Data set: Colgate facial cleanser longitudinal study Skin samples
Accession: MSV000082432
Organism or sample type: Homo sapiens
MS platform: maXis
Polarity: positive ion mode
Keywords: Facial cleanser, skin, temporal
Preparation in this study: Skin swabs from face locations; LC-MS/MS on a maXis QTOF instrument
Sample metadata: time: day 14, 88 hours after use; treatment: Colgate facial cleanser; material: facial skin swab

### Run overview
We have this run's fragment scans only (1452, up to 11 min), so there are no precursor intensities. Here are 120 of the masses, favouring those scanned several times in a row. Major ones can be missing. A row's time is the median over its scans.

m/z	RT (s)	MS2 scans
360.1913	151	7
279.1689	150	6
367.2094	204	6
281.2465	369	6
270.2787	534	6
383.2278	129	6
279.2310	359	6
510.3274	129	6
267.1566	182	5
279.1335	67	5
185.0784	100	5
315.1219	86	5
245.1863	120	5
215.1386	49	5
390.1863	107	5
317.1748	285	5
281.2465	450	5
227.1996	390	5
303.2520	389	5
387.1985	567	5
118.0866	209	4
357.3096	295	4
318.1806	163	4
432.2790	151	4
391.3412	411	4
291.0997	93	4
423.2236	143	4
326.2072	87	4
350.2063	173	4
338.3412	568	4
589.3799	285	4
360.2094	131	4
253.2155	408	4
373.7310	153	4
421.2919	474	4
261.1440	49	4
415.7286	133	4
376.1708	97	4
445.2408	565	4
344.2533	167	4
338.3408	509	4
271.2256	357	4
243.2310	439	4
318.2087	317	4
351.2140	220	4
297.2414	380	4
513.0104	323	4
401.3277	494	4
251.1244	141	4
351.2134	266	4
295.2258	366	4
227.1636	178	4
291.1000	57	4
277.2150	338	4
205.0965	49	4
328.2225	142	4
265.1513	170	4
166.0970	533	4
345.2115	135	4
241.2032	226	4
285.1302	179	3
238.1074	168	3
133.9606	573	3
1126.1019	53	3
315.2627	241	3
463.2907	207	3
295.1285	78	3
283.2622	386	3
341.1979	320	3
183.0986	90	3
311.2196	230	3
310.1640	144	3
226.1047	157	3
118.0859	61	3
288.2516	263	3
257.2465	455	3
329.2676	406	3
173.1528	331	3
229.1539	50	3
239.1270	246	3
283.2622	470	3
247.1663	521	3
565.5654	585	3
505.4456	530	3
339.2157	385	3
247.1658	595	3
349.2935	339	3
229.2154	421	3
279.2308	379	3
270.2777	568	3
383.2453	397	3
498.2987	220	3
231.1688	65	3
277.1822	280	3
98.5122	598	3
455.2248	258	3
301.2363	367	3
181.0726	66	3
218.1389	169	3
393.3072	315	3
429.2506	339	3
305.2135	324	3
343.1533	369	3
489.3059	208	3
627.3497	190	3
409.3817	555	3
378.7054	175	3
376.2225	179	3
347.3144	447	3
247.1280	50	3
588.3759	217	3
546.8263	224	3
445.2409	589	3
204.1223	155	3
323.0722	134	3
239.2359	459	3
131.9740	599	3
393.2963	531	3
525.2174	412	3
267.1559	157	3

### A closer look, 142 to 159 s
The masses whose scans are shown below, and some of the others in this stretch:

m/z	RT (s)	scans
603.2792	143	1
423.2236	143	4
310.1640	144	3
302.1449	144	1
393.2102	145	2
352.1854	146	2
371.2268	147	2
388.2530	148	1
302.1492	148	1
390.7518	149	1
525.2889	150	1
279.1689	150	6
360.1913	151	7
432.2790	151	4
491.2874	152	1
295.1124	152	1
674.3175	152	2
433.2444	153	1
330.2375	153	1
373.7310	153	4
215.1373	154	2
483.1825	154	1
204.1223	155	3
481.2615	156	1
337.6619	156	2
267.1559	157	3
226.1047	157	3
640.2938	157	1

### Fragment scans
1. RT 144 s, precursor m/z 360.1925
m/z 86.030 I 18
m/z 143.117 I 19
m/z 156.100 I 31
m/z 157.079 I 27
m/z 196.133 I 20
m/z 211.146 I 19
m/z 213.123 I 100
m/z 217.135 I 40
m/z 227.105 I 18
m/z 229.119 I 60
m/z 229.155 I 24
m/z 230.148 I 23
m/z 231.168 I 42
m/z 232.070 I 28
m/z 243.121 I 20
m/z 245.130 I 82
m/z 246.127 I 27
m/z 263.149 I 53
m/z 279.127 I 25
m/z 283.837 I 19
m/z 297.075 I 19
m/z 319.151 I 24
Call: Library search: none. Ranked ion formulas (unconfirmed): C19H26N3O4+ 0.09.

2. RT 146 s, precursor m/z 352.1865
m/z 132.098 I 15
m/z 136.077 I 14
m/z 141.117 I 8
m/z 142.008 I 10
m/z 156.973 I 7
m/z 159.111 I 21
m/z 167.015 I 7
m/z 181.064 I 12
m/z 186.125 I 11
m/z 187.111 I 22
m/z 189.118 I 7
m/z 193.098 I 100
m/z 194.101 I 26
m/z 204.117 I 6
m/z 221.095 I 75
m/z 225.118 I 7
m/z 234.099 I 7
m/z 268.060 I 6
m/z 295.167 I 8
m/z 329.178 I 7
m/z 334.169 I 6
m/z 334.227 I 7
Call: Peaks explained: 221.095 C16H13O+, 193.098 C10H13N2O2+, 187.111 C13H15O+. Tentative composition C17H26N3O5+. Estimated probability 0.59.
Possible structures for C17H25N3O5 [M+H]+ (probability): Gly-Tyr-Leu, CC(C)CC(NC(=O)C(Cc1ccc(O)cc1)NC(=O)CN)C(=O)O 0.20 | Gly-Tyr-Ile, CCC(C)C(NC(=O)C(Cc1ccc(O)cc1)NC(=O)CN)C(=O)O 0.13 | Tyr-Gly-Leu, CC(C)CC(NC(=O)CNC(=O)C(N)Cc1ccc(O)cc1)C(=O)O 0.06 | Tyr-Gly-Ile, CCC(C)C(NC(=O)CNC(=O)C(N)Cc1ccc(O)cc1)C(=O)O 0.04 | other 0.57

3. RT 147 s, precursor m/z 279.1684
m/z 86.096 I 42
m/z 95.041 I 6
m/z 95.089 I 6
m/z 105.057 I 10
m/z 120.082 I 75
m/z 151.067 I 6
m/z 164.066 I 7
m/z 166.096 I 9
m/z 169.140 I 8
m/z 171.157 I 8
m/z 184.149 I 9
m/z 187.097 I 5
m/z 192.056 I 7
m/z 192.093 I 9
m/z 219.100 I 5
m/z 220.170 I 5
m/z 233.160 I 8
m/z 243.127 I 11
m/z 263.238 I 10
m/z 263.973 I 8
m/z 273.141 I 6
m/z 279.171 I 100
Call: Peaks explained: 220.170 C14H22NO+, 219.100 C13H15O3+, 86.096 C5H12N+. Tentative composition C15H23N2O3+.

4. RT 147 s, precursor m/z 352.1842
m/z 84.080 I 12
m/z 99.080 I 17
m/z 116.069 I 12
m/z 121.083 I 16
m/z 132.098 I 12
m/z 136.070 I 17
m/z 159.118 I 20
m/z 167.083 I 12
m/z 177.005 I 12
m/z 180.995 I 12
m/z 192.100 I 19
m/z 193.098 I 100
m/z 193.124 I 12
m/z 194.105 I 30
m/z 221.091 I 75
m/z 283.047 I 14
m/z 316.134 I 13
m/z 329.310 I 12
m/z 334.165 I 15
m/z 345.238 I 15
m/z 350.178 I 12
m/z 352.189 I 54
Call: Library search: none. No formula scored well. Fragments with one fitting formula: 159.118 C12H15+, 84.080 C5H10N+.

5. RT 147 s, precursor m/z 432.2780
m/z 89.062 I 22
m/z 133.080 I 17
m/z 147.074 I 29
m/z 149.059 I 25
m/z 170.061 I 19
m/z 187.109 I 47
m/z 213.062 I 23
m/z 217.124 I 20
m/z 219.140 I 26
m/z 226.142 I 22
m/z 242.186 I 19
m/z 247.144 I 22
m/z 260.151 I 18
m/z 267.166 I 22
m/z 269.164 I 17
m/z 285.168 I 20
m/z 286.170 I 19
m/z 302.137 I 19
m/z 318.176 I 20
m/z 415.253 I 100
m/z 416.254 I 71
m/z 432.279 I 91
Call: Tentative composition C18H42NO10+. This scan alone may not settle the call.

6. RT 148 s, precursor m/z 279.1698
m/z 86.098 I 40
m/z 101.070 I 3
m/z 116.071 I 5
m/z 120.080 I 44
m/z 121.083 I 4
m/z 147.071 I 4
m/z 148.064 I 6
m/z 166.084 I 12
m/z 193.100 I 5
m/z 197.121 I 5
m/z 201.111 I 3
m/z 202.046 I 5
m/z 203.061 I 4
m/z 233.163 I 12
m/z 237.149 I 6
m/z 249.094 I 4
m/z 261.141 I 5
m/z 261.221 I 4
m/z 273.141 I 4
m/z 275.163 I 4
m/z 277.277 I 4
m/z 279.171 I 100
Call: Fragments: 233.163 C14H21N2O+, 120.080 C8H10N+, 86.098 C5H12N+. Ion C15H23N2O3+, likely [M+H]+ of C15H22N2O3; structure open. Estimated probability 0.90.
Possible structures for C15H22N2O3 [M+H]+ (probability): H-Leu-Phe-OH, CC(C)CC(N)C(=O)NC(Cc1ccccc1)C(=O)O 0.14 | H-Ile-Phe, CCC(C)C(N)C(=O)NC(Cc1ccccc1)C(=O)O 0.10 | other 0.76

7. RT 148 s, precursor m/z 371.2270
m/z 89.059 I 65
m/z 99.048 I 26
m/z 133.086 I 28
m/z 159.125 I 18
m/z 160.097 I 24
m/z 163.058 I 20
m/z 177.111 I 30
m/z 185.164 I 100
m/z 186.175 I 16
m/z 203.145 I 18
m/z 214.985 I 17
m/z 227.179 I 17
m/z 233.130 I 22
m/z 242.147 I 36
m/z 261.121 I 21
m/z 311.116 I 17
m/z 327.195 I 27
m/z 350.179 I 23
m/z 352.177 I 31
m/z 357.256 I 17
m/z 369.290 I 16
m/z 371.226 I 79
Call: The ion is C16H35O9+. This scan alone may not settle the call. Some main peaks are unassigned, so the spectrum may be mixed.

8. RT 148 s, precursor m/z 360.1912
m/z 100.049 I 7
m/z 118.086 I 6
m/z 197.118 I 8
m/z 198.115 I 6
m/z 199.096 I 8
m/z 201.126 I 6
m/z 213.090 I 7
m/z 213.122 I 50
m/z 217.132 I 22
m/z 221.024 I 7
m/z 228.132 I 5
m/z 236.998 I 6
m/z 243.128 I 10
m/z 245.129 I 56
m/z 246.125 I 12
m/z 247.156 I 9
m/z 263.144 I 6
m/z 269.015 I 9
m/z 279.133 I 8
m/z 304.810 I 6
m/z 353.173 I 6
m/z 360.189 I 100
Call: Assigned product ions: 279.133 C14H19N2O4+, 245.129 C14H17N2O2+, 217.132 C13H17N2O+, 213.122 C10H17N2O3+, 199.096 C10H15O4+, 197.118 C11H17O3+. Tentative composition C19H26N3O4+. Estimated probability 0.58.
Possible structures for C19H25N3O4 [M+H]+ (probability): Phe-Pro-Pro, NC(Cc1ccccc1)C(=O)N1CCCC1C(=O)N1CCCC1C(=O)O 0.29 | Pro-Phe-Pro, O=C(NC(Cc1ccccc1)C(=O)N1CCCC1C(=O)O)C1CCCN1 0.08 | other 0.63

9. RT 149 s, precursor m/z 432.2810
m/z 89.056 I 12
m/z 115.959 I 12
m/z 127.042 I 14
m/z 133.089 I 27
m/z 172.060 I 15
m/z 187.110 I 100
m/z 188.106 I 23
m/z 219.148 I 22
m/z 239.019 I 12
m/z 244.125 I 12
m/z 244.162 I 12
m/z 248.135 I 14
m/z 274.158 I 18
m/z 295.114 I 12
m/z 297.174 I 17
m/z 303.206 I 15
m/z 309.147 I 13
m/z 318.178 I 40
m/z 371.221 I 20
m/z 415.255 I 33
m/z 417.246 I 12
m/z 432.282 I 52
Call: Tentative composition C18H42NO10+. This scan alone may not settle the call.

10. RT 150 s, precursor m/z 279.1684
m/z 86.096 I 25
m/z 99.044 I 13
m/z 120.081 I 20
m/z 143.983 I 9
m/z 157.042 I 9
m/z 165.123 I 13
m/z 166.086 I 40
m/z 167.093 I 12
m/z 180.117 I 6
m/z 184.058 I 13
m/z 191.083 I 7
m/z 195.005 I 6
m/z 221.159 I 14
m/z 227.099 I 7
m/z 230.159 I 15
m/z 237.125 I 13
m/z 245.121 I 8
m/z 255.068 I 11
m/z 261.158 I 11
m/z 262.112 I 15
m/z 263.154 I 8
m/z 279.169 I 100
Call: Tentatively H-Leu-Phe-OH, CC(C)CC(N)C(=O)NC(Cc1ccccc1)C(=O)O or a related isomer (C15H22N2O3, [M+H]+). Estimated probability 0.54. Class: Carboxylic acids and derivatives. This scan alone may not settle the call.
Possible structures for C15H22N2O3 [M+H]+ (probability): H-Leu-Phe-OH, CC(C)CC(N)C(=O)NC(Cc1ccccc1)C(=O)O 0.25 | other 0.75

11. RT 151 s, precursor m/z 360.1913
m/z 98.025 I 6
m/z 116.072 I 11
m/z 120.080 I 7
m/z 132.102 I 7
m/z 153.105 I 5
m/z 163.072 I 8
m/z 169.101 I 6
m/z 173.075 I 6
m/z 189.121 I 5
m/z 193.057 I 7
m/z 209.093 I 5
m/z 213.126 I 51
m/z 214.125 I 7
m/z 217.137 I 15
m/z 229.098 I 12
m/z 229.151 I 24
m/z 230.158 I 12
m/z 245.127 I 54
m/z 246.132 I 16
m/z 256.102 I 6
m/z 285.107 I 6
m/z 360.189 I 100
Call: Fragment formulas: 245.127 C14H17N2O2+, 229.098 C13H13N2O2+. Tentative composition C19H26N3O4+. Estimated probability 0.60.
Possible structures for C19H25N3O4 [M+H]+ (probability): Phe-Pro-Pro, NC(Cc1ccccc1)C(=O)N1CCCC1C(=O)N1CCCC1C(=O)O 0.20 | Pro-Phe-Pro, O=C(NC(Cc1ccccc1)C(=O)N1CCCC1C(=O)O)C1CCCN1 0.08 | other 0.72

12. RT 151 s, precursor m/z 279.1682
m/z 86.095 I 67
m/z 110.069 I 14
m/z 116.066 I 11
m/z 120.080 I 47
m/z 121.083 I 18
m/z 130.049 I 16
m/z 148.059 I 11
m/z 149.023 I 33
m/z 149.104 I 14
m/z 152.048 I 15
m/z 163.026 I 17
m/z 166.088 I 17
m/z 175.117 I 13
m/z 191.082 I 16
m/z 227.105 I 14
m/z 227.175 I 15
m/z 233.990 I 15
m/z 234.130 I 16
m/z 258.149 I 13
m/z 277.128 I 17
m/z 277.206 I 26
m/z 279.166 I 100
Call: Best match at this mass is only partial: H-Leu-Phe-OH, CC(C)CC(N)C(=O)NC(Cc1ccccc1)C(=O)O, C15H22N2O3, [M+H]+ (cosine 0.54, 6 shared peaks). Ranked ion formulas (unconfirmed): C15H23N2O3+ 0.16. Fragments with one fitting formula: 86.095 C5H12N+.

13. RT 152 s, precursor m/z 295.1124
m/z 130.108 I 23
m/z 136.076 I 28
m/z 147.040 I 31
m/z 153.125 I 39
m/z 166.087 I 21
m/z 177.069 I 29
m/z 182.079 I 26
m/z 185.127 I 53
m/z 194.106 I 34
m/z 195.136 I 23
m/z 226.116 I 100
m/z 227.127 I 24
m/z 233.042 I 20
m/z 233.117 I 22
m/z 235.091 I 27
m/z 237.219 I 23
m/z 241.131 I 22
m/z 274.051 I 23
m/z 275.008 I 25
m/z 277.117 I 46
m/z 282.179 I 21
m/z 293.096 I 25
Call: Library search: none. No formula scored well. Mass differences fit C2H4O2 to 235.091. Fragments with one fitting formula: 136.076 C8H10NO+.

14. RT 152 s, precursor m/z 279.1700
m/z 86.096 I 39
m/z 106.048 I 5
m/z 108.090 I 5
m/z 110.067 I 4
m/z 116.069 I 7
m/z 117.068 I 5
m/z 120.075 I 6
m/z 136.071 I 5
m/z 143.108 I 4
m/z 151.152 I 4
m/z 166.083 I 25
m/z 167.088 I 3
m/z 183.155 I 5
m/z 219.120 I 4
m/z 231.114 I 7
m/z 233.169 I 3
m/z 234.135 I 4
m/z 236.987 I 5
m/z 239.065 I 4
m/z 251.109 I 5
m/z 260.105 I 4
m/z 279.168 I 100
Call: Fragment formulas: 231.114 C13H15N2O2+, 86.096 C5H12N+. Ion C15H23N2O3+, likely [M+H]+ of C15H22N2O3; structure open.

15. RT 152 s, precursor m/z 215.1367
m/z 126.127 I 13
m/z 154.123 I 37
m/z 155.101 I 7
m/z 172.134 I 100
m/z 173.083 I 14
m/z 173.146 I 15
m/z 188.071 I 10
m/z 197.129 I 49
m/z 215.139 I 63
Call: Peaks explained: 197.129 C10H17N2O2+, 172.134 C9H18NO2+, 154.123 C9H16NO+. Ion C10H19N2O3+, likely [M+H]+ of C10H18N2O3; structure open. Estimated probability 0.80.
Possible structures for C10H18N2O3 [M+H]+ (probability): Dethiobiotin, CC1NC(=O)NC1CCCCCC(=O)O 0.42 | other 0.58

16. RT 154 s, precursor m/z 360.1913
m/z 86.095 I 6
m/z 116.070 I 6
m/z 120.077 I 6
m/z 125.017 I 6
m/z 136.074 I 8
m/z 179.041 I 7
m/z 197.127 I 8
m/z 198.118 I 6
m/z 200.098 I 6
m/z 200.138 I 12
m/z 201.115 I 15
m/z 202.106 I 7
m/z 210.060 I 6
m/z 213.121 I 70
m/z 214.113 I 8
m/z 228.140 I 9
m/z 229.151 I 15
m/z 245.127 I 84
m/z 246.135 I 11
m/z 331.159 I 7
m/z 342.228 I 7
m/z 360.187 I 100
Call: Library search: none. No formula scored well. Fragments with one fitting formula: 116.070 C5H10NO2+, 86.095 C5H12N+.

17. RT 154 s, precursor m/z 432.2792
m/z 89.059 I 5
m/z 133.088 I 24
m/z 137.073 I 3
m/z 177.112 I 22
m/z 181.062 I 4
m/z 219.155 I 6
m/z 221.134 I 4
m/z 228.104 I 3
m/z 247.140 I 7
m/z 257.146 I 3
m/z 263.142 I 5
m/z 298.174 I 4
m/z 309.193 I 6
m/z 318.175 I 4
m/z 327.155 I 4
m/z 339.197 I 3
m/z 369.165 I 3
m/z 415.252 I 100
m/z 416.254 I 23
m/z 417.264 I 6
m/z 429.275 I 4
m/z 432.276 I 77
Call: Tentative composition C18H42NO10+. Another ion of the same compound would help confirm this. Estimated probability 0.83.

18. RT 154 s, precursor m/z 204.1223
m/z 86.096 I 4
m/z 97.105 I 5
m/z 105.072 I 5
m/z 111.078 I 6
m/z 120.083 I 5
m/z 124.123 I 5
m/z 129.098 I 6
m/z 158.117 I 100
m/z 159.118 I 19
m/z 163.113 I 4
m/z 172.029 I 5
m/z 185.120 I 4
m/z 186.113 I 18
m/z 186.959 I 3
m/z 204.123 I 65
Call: The ion is C9H18NO4+. Estimated probability 0.98. Class: Carboxylic acids and derivatives. This scan alone may not settle the call.

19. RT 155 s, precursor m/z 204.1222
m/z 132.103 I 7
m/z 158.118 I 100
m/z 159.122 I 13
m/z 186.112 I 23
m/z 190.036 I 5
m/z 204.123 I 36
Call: Peaks explained: 186.112 C9H16NO3+, 158.118 C8H16NO2+. The ion is C9H18NO4+. Estimated probability 0.92. Class: Carboxylic acids and derivatives.

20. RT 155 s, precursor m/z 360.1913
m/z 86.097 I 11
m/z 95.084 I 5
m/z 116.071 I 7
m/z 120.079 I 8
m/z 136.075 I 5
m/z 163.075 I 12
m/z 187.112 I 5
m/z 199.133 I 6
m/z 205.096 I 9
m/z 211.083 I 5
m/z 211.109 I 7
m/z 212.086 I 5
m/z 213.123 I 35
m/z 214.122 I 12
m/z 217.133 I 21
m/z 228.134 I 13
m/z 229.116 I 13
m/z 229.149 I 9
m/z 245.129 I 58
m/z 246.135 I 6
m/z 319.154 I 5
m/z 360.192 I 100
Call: Assigned product ions: 245.129 C14H17N2O2+, 213.123 C10H17N2O3+. Tentative composition C19H26N3O4+. Estimated probability 0.60.
Possible structures for C19H25N3O4 [M+H]+ (probability): Phe-Pro-Pro, NC(Cc1ccccc1)C(=O)N1CCCC1C(=O)N1CCCC1C(=O)O 0.20 | Pro-Phe-Pro, O=C(NC(Cc1ccccc1)C(=O)N1CCCC1C(=O)O)C1CCCN1 0.08 | other 0.72

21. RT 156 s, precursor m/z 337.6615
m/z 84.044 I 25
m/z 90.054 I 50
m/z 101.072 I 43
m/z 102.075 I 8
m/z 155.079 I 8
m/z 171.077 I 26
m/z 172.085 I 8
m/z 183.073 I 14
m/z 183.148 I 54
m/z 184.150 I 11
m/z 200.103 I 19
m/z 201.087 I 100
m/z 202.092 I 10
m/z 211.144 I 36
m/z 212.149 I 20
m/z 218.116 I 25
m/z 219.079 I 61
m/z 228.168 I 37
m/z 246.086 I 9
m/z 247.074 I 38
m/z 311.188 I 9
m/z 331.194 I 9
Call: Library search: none. No formula scored well. Fragments with one fitting formula: 101.072 C4H9N2O+, 90.054 C3H8NO2+, 84.044 C4H6NO+.

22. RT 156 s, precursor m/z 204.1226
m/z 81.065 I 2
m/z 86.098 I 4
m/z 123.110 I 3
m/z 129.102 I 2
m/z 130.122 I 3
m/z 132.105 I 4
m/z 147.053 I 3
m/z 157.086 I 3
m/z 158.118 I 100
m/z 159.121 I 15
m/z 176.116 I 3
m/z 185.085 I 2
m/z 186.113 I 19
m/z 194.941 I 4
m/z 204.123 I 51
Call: Peaks explained: 186.113 C9H16NO3+, 158.118 C8H16NO2+. The ion is C9H18NO4+. Estimated probability 0.92.

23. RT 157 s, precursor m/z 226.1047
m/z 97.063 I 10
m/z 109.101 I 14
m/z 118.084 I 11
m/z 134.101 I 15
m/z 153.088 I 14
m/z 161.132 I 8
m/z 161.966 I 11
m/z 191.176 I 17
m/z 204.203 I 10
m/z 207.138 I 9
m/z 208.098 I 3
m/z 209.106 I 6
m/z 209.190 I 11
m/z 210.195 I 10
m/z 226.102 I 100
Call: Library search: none. No formula scored well. Mass differences fit C5H7NO3 to 97.063.

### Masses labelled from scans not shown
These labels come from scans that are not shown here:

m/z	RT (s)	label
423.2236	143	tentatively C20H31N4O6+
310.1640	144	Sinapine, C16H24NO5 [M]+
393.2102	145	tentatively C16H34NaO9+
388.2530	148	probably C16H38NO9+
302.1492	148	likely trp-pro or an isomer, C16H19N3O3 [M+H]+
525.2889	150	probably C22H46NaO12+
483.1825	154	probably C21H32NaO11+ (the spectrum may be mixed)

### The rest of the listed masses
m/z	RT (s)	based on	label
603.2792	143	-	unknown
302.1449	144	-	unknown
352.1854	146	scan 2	tentatively C17H26N3O5+
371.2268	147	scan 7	probably C16H35O9+ (the spectrum may be mixed)
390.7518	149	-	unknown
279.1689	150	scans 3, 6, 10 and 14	tentatively H-Leu-Phe-OH or an isomer, C15H22N2O3 [M+H]+
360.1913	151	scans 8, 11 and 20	tentatively C19H26N3O4+
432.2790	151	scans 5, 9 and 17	tentatively C18H42NO10+
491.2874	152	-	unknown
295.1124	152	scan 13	unknown
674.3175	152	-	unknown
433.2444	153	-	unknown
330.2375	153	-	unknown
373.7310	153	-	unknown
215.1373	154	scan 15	probably C10H18N2O3 [M+H]+
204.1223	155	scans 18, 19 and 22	probably C9H18NO4+
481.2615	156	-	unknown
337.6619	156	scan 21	unknown
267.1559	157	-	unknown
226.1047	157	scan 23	unknown
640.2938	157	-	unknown